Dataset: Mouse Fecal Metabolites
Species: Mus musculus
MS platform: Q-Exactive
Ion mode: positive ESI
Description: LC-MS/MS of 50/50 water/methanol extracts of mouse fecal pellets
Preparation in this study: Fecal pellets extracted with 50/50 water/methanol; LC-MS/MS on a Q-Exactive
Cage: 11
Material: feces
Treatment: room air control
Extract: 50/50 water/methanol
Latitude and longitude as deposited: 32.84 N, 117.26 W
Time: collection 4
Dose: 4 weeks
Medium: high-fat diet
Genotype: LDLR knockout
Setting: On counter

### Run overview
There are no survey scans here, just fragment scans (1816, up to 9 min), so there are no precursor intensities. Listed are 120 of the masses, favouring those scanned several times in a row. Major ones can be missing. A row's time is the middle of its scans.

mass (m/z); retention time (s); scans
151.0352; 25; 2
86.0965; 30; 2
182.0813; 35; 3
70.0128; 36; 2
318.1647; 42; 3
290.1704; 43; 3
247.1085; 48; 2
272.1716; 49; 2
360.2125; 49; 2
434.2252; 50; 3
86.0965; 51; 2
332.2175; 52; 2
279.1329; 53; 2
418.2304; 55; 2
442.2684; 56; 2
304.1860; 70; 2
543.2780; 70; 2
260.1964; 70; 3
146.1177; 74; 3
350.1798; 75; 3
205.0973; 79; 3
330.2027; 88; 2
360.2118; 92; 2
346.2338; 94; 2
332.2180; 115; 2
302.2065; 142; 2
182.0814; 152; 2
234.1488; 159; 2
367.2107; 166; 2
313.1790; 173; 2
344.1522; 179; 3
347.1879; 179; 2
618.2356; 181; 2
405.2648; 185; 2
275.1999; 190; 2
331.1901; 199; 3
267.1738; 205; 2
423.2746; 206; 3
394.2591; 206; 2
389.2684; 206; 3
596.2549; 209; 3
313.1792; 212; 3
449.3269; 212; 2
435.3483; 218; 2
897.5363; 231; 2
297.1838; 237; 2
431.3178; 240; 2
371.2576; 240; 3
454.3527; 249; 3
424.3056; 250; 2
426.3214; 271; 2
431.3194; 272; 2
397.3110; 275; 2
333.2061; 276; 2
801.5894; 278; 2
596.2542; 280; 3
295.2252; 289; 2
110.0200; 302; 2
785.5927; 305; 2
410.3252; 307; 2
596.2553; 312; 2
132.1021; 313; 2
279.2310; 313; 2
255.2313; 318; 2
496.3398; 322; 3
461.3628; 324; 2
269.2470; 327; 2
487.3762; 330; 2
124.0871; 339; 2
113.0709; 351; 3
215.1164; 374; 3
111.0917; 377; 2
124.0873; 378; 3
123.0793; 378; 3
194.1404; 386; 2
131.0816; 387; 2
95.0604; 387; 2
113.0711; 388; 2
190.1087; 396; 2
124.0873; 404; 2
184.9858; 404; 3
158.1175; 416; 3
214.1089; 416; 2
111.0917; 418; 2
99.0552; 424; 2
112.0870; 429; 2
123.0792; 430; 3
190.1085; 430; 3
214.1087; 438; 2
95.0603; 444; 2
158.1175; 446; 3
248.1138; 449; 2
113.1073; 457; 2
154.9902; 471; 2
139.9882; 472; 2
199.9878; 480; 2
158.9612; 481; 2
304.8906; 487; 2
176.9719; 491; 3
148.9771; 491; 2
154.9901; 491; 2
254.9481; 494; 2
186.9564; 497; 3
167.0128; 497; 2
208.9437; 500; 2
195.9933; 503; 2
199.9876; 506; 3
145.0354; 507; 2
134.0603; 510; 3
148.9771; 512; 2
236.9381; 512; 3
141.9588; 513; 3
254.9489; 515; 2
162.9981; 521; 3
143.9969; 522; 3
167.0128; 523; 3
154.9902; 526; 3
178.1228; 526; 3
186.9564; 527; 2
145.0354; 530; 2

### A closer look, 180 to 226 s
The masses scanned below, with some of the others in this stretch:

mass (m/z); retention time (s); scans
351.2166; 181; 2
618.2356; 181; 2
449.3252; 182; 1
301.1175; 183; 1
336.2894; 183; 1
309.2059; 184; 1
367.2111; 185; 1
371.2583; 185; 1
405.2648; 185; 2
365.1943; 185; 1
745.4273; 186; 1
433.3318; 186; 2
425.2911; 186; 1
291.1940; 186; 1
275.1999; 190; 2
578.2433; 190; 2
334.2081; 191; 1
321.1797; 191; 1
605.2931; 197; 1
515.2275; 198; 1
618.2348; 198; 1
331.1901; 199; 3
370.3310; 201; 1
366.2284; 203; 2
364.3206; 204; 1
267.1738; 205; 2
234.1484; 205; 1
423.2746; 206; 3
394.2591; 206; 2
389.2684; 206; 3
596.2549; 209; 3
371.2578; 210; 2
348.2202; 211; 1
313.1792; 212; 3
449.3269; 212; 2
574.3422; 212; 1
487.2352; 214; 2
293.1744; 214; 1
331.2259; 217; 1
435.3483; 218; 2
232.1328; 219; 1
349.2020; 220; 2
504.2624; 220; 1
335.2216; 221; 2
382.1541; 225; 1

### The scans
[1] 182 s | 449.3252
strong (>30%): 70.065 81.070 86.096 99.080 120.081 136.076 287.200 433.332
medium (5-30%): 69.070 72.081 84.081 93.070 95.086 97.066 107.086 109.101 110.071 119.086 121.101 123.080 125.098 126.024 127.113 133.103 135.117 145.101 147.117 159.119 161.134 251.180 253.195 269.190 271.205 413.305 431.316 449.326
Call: Losses from the precursor: H2O to 431.316. By mass alone: 147.117 C11H15+, 145.101 C11H13+, 135.117 C10H15+, 121.101 C9H13+, 120.081 C8H10N+, 119.086 C9H11+, 109.101 C8H13+, 107.086 C8H11+, 97.066 C6H9O+, 95.086 C7H11+, 93.070 C7H9+, 86.096 C5H12N+, 84.081 C5H10N+, 81.070 C6H9+, 72.081 C4H10N+, 70.065 C4H8N+, 69.070 C5H9+. No confident formula. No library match.

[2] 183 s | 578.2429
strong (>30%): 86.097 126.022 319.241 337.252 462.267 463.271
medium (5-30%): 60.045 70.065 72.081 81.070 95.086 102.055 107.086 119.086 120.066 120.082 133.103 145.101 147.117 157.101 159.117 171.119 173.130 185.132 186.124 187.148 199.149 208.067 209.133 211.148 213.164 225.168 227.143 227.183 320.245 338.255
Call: [M+H-H2O]+ of C26H45NO10S2; a weak lead is 3-Sulfocholyltaurine, CC(CCC(=O)NCCS(=O)(=O)O)C1CCC2C3C(O)CC4CC(OS(=O)(=O)O)CCC4(C)C3CC(O)C12C or something close to it. Estimated probability 0.52. Class: Steroids and steroid derivatives.
Chance of each structure:
- 3-Sulfocholyltaurine, CC(CCC(=O)NCCS(=O)(=O)O)C1CCC2C3C(O)CC4CC(OS(=O)(=O)O)CCC4(C)C3CC(O)C12C as [M+H-H2O]+ (20%)
- CC(CCC(=O)NCCS(=O)(=O)O)C1CCC2C3C(OS(=O)(=O)O)CC4CC(O)CCC4(C)C3CC(O)C12C as [M+H-H2O]+ (7%)
- CC(CCC(=O)NCCS(=O)(=O)O)C1CCC2C3C(O)C=C4CC(OS(=O)(=O)O)CCC4(C)C3CCC12C as [M+H]+ (6%)
- none of these (67%)
Annotated peaks:
- 337.252 C24H33O+
- 319.241 C24H31+
- 227.183 C14H27S+
- 227.143 C16H19O+
- 225.168 C14H25S+
- 213.164 C16H21+
- 211.148 C16H19+
- 209.133 C16H17+
- 199.149 C15H19+
- 187.148 C14H19+
- 185.132 C14H17+
- 159.117 C12H15+
- 157.101 C12H13+
- 147.117 C11H15+
- 145.101 C11H13+
- 126.022 C2H8NO3S+
- 120.066 C4H10NO3+
- 119.086 C9H11+
- 107.086 C8H11+
- 102.055 C4H8NO2+
- 95.086 C7H11+
- 86.097 C5H12N+
- 81.070 C6H9+
- 72.081 C4H10N+
- 70.065 C4H8N+
- 60.045 C2H6NO+

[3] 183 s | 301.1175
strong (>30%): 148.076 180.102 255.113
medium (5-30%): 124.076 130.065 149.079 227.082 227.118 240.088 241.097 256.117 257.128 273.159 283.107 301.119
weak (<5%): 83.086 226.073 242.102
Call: Ion formula C16H17N2O4+; adduct and structure open. Estimated probability 1.00.
Annotated peaks:
- 301.119 C16H17N2O4+ (precursor)
- 283.107 C16H15N2O3+ (H2O lost)
- 257.128 C15H17N2O2+ (CO2 lost)
- 255.113 C15H15N2O2+ (CH2O2 lost)
- 241.097 C14H13N2O2+ (C2H4O2 lost)
- 227.118 C14H15N2O+ (C2H2O3 lost)
- 227.082 C13H11N2O2+ (C3H6O2 lost)
- 180.102 C10H14NO2+ (C6H3NO2 lost)
- 148.076 C9H10NO+ (C7H7NO3 lost)
- 130.065 C9H8N+ (C7H9NO4 lost)
- 124.076 C7H10NO+ (C9H7NO3 lost)
- 83.086 C6H11+

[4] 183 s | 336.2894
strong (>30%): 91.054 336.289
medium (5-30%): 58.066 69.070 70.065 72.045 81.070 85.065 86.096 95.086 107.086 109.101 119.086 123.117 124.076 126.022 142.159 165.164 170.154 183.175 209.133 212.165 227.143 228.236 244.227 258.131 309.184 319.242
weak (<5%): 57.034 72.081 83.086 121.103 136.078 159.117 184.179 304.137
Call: Best ion formula, uncertain: C21H38NO2+. Estimated probability 0.84.
Chance of each structure for C21H34O2 [M+NH4]+:
- Methasterone, CC1CC2(C)C(CCC3C2CCC2(C)C3CCC2(C)O)CC1=O (11%)
- 3alpha-hydroxy-5alpha-pregnan-20-one, CC(=O)C1CCC2C3CCC4CC(O)CCC4(C)C3CCC12C (6%)
- none of these (83%)
Annotated peaks:
- 336.289 C21H38NO2+ (precursor)
- 244.227 C14H30NO2+ (C7H8 lost)
- 212.165 C12H22NO2+ (C9H16 lost)
- 183.175 C12H23O+ (C9H15NO lost)
- 170.154 C10H20NO+ (C11H18O lost)
- 165.164 C12H21+ (C9H17NO2 lost)
- 159.117 C12H15+
- 142.159 C9H20N+ (C12H18O2 lost)
- 124.076 C7H10NO+
- 123.117 C9H15+
- 119.086 C9H11+
- 109.101 C8H13+
- 107.086 C8H11+
- 95.086 C7H11+
- 91.054 C7H7+
- 86.096 C5H12N+
- 85.065 C5H9O+
- 83.086 C6H11+
- 81.070 C6H9+
- 72.081 C4H10N+
- 72.045 C3H6NO+
- 70.065 C4H8N+
- 69.070 C5H9+
- 58.066 C3H8N+
- 57.034 C3H5O+

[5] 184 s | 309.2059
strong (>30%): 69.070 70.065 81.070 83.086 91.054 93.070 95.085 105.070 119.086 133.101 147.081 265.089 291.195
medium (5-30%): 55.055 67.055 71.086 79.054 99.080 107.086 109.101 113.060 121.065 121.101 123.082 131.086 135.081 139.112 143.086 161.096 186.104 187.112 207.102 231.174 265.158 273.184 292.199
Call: Losses from the precursor: H2O to 291.195, 2 H2O to 273.184. By mass alone: 133.101 C10H13+, 131.086 C10H11+, 121.101 C9H13+, 119.086 C9H11+, 109.101 C8H13+, 107.086 C8H11+, 105.070 C8H9+, 95.085 C7H11+, 93.070 C7H9+, 91.054 C7H7+, 83.086 C6H11+, 81.070 C6H9+, 79.054 C6H7+, 71.086 C5H11+, 70.065 C4H8N+, 69.070 C5H9+, 67.055 C5H7+, 55.055 C4H7+. No confident formula. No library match.

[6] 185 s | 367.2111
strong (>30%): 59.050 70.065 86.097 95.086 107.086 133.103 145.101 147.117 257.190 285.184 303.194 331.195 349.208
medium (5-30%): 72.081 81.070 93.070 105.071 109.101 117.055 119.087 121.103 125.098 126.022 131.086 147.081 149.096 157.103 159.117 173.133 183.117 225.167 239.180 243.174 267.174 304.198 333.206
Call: Losses from the precursor: CH2O2 + H2O to 303.194. By mass alone: 173.133 C13H17+, 159.117 C12H15+, 147.117 C11H15+, 145.101 C11H13+, 131.086 C10H11+, 117.055 C5H9O3+, 109.101 C8H13+, 107.086 C8H11+, 105.071 C8H9+, 95.086 C7H11+, 93.070 C7H9+, 86.097 C5H12N+, 81.070 C6H9+, 72.081 C4H10N+, 70.065 C4H8N+, 59.050 C3H7O+. No confident formula. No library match.

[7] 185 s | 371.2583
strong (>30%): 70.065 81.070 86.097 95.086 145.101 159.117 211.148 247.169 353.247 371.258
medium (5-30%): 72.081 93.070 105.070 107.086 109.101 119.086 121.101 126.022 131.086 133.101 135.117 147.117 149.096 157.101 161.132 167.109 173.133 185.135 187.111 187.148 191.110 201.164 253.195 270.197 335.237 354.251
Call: Losses from the precursor: H2O to 353.247, 2 H2O to 335.237. By mass alone: 173.133 C13H17+, 161.132 C12H17+, 159.117 C12H15+, 157.101 C12H13+, 147.117 C11H15+, 145.101 C11H13+, 135.117 C10H15+, 133.101 C10H13+, 131.086 C10H11+, 121.101 C9H13+, 119.086 C9H11+, 109.101 C8H13+, 107.086 C8H11+, 105.070 C8H9+, 95.086 C7H11+, 93.070 C7H9+, 86.097 C5H12N+, 81.070 C6H9+, 72.081 C4H10N+, 70.065 C4H8N+. Ranked ion formulas (unconfirmed): C18H36N4O2P+, score 0.18. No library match.

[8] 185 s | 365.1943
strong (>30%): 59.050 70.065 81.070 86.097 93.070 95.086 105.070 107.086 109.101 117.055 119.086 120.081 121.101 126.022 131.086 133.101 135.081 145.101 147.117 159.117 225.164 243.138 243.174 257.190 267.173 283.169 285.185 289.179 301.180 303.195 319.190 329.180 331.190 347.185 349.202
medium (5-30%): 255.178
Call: Losses from the precursor: H2O to 347.185, CH2O2 to 319.190, CH2O2 + H2O to 301.180. By mass alone: 159.117 C12H15+, 147.117 C11H15+, 145.101 C11H13+, 133.101 C10H13+, 131.086 C10H11+, 121.101 C9H13+, 120.081 C8H10N+, 119.086 C9H11+, 117.055 C5H9O3+, 109.101 C8H13+, 107.086 C8H11+, 105.070 C8H9+, 95.086 C7H11+, 93.070 C7H9+, 86.097 C5H12N+, 81.070 C6H9+, 70.065 C4H8N+, 59.050 C3H7O+. No confident formula. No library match.

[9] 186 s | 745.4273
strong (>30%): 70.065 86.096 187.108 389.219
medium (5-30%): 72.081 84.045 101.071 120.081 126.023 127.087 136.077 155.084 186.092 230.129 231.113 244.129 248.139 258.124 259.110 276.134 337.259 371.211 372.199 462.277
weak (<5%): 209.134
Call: Best ion formula, uncertain: C36H57N8O9+. Estimated probability 0.69. Class: Polypeptides.
Annotated peaks:
- 276.134 C14H18N3O3+
- 258.124 C14H16N3O2+
- 248.139 C13H18N3O2+
- 231.113 C13H15N2O2+
- 230.129 C13H16N3O+
- 187.108 C8H15N2O3+
- 186.092 C12H12NO+
- 127.087 C6H11N2O+
- 120.081 C8H10N+
- 101.071 C4H9N2O+
- 86.096 C5H12N+
- 84.045 C4H6NO+
- 72.081 C4H10N+
- 70.065 C4H8N+

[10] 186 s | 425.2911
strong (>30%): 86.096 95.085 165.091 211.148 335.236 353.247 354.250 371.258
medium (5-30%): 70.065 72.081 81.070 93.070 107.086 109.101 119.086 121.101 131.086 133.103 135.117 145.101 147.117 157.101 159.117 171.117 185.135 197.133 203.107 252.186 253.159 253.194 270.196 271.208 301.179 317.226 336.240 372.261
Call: Losses from the precursor: 3 H2O to 371.258. By mass alone: 171.117 C13H15+, 159.117 C12H15+, 157.101 C12H13+, 147.117 C11H15+, 145.101 C11H13+, 135.117 C10H15+, 131.086 C10H11+, 121.101 C9H13+, 119.086 C9H11+, 109.101 C8H13+, 107.086 C8H11+, 95.085 C7H11+, 93.070 C7H9+, 86.096 C5H12N+, 81.070 C6H9+, 72.081 C4H10N+, 70.065 C4H8N+. No confident formula. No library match.

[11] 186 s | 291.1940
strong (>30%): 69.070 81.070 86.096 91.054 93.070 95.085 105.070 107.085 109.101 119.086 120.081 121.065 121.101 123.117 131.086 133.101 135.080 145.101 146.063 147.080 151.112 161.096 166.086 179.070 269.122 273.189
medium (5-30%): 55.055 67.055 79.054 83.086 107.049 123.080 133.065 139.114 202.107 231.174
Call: Losses from the precursor: C2H4O2 to 231.174. By mass alone: 145.101 C11H13+, 133.101 C10H13+, 131.086 C10H11+, 123.117 C9H15+, 121.101 C9H13+, 119.086 C9H11+, 109.101 C8H13+, 107.085 C8H11+, 105.070 C8H9+, 95.085 C7H11+, 93.070 C7H9+, 91.054 C7H7+, 86.096 C5H12N+, 83.086 C6H11+, 81.070 C6H9+, 79.054 C6H7+, 69.070 C5H9+, 67.055 C5H7+, 55.055 C4H7+. No confident formula. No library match.

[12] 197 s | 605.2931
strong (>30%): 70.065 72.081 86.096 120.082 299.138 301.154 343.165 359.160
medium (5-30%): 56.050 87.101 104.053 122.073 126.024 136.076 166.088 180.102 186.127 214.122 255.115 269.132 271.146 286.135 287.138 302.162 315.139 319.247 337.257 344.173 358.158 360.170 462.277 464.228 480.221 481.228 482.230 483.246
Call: By mass alone: 86.096 C5H12N+, 72.081 C4H10N+, 70.065 C4H8N+, 56.050 C3H6N+. No confident formula. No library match.

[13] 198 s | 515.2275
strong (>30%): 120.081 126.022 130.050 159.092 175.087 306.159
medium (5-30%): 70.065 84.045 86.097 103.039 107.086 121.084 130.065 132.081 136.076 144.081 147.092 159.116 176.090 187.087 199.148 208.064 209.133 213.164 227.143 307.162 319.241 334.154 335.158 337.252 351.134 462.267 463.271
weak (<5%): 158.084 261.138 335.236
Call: [M+H]+ of C29H30N4O5; probably NC(Cc1ccccc1)C(=O)NC(Cc1c[nH]c2ccccc12)C(=O)NC(Cc1ccc(O)cc1)C(=O)O or a near isomer. Estimated probability 0.75. Class: Polypeptides.
Annotated peaks:
- 351.134 C20H19N2O4+ (C9H12N2O lost)
- 334.154 C20H20N3O2+ (C9H11NO3 lost)
- 306.159 C19H20N3O+
- 261.138 C18H17N2+
- 227.143 C16H19O+
- 213.164 C16H21+
- 209.133 C16H17+
- 199.148 C15H19+
- 187.087 C11H11N2O+
- 175.087 C10H11N2O+
- 159.116 C12H15+
- 159.092 C10H11N2+
- 147.092 C9H11N2+
- 144.081 C10H10N+
- 136.076 C8H10NO+
- 132.081 C9H10N+
- 130.065 C9H8N+
- 130.050 C5H8NO3+
- 120.081 C8H10N+
- 107.086 C8H11+
- 103.039 C4H7O3+
- 86.097 C5H12N+
- 84.045 C4H6NO+
- 70.065 C4H8N+

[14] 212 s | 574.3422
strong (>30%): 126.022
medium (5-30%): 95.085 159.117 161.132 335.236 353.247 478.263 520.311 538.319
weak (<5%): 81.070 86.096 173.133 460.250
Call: Level 3: related to the [M+H]+ ion of taurohyocholic acid, CC(CCC(=O)NCCS(=O)(=O)O)C1CCC2C3C(O)C(O)C4CC(O)CCC4(C)C3CCC12C, with +C3H6O (+58.0419 Da). That gives C29H51NO8S ([M+H]+). The scaffold is a hypothesis.
Annotated peaks:
- 173.133 C13H17+
- 161.132 C12H17+
- 159.117 C12H15+
- 126.022 C2H8NO3S+
- 95.085 C7H11+
- 81.070 C6H9+

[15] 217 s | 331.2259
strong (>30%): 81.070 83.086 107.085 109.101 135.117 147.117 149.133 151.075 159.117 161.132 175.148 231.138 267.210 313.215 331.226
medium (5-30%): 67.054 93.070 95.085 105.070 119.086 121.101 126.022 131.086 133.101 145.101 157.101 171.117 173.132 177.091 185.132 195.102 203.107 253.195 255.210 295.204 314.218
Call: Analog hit: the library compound | CC(CC(=O)O)C1CCC2C3CC(O)C4CC(O)CCC4(C)C3CCC12C | [M+H-H2O]+ | delta -30.0470 | -C2H6. That gives C21H31O3+. The formula is firmer than the structure.
Annotated peaks:
- 331.226 C21H31O3+ (precursor)
- 313.215 C21H29O2+ (H2O lost)
- 295.204 C21H27O+ (2 H2O lost)
- 253.195 C19H25+ (C2H6O3 lost)
- 231.138 C15H19O2+ (C6H12O lost)
- 203.107 C13H15O2+ (C8H16O lost)
- 185.132 C14H17+ (C7H14O3 lost)
- 177.091 C11H13O2+ (C10H18O lost)
- 175.148 C13H19+ (C8H12O3 lost)
- 173.132 C13H17+ (C8H14O3 lost)
- 171.117 C13H15+ (C8H16O3 lost)
- 161.132 C12H17+ (C9H14O3 lost)
- 159.117 C12H15+ (C9H16O3 lost)
- 157.101 C12H13+ (C9H18O3 lost)
- 151.075 C9H11O2+ (C12H20O lost)
- 149.133 C11H17+ (C10H14O3 lost)
- 147.117 C11H15+ (C10H16O3 lost)
- 145.101 C11H13+ (C10H18O3 lost)
- 135.117 C10H15+ (C11H16O3 lost)
- 133.101 C10H13+ (C11H18O3 lost)
- 131.086 C10H11+
- 121.101 C9H13+
- 119.086 C9H11+
- 109.101 C8H13+
- 107.085 C8H11+
- 105.070 C8H9+
- 95.085 C7H11+

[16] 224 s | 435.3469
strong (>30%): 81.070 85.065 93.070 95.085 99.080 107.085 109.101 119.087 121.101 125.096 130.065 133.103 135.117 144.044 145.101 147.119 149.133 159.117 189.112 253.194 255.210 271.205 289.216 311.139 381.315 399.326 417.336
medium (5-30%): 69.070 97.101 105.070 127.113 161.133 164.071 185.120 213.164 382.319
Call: Ion formula C27H47O4+; adduct and structure open. Estimated probability 1.00. Class: Steroids and steroid derivatives.
Annotated peaks:
- 417.336 C27H45O3+ (H2O lost)
- 399.326 C27H43O2+ (2 H2O lost)
- 381.315 C27H41O+ (3 H2O lost)
- 289.216 C19H29O2+ (C8H18O2 lost)
- 213.164 C16H21+
- 189.112 C9H17O4+
- 161.133 C12H17+
- 159.117 C12H15+
- 149.133 C11H17+
- 145.101 C11H13+
- 135.117 C10H15+
- 125.096 C8H13O+
- 121.101 C9H13+
- 109.101 C8H13+
- 107.085 C8H11+
- 105.070 C8H9+
- 99.080 C6H11O+
- 97.101 C7H13+
- 95.085 C7H11+
- 93.070 C7H9+
- 85.065 C5H9O+
- 81.070 C6H9+
- 69.070 C5H9+

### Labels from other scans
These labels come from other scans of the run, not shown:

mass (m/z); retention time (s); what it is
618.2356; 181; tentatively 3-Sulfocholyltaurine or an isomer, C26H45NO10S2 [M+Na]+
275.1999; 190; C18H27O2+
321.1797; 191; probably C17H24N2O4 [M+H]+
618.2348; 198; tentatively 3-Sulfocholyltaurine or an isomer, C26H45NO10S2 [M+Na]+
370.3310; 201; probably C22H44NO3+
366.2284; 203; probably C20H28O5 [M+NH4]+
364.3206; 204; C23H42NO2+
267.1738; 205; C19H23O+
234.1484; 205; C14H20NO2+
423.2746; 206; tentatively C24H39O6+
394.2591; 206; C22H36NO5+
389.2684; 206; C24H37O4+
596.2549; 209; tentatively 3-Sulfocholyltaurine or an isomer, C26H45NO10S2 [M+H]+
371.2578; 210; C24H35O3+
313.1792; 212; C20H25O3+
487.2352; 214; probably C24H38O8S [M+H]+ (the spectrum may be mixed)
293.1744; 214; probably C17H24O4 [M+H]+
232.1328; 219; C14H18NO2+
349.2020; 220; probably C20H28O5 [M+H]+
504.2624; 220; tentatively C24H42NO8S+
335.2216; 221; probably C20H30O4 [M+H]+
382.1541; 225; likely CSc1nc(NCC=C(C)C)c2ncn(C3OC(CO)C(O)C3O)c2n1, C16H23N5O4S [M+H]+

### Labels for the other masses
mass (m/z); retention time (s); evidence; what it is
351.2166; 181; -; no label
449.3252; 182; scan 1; no label
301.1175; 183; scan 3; C16H17N2O4+
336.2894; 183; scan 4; tentatively C21H38NO2+
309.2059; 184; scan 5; no label
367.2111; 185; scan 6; no label
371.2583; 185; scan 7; no label
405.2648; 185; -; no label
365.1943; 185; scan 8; no label
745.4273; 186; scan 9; tentatively C36H57N8O9+
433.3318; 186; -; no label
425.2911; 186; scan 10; no label
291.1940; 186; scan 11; no label
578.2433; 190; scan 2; tentatively 3-Sulfocholyltaurine or an isomer, C26H45NO10S2 [M+H-H2O]+
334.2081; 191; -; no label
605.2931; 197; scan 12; no label
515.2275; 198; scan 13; likely NC(Cc1ccccc1)C(=O)NC(Cc1c[nH]c2ccccc12)C(=O)NC(Cc1ccc(O)cc1)C(=O)O or an isomer, C29H30N4O5 [M+H]+
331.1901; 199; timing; probably [M+H-H2O]+ of the molecule that gives 366.2284 (C20H28O5)
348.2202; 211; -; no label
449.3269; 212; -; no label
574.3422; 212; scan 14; probably C29H51NO8S [M+H]+
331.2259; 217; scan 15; C21H31O3+
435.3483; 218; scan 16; C27H47O4+

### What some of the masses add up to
- At 203 s, 2 masses probably come from one molecule, C20H28O5: 366.2284 [M+NH4]+ and 331.1901 [M+H-H2O]+.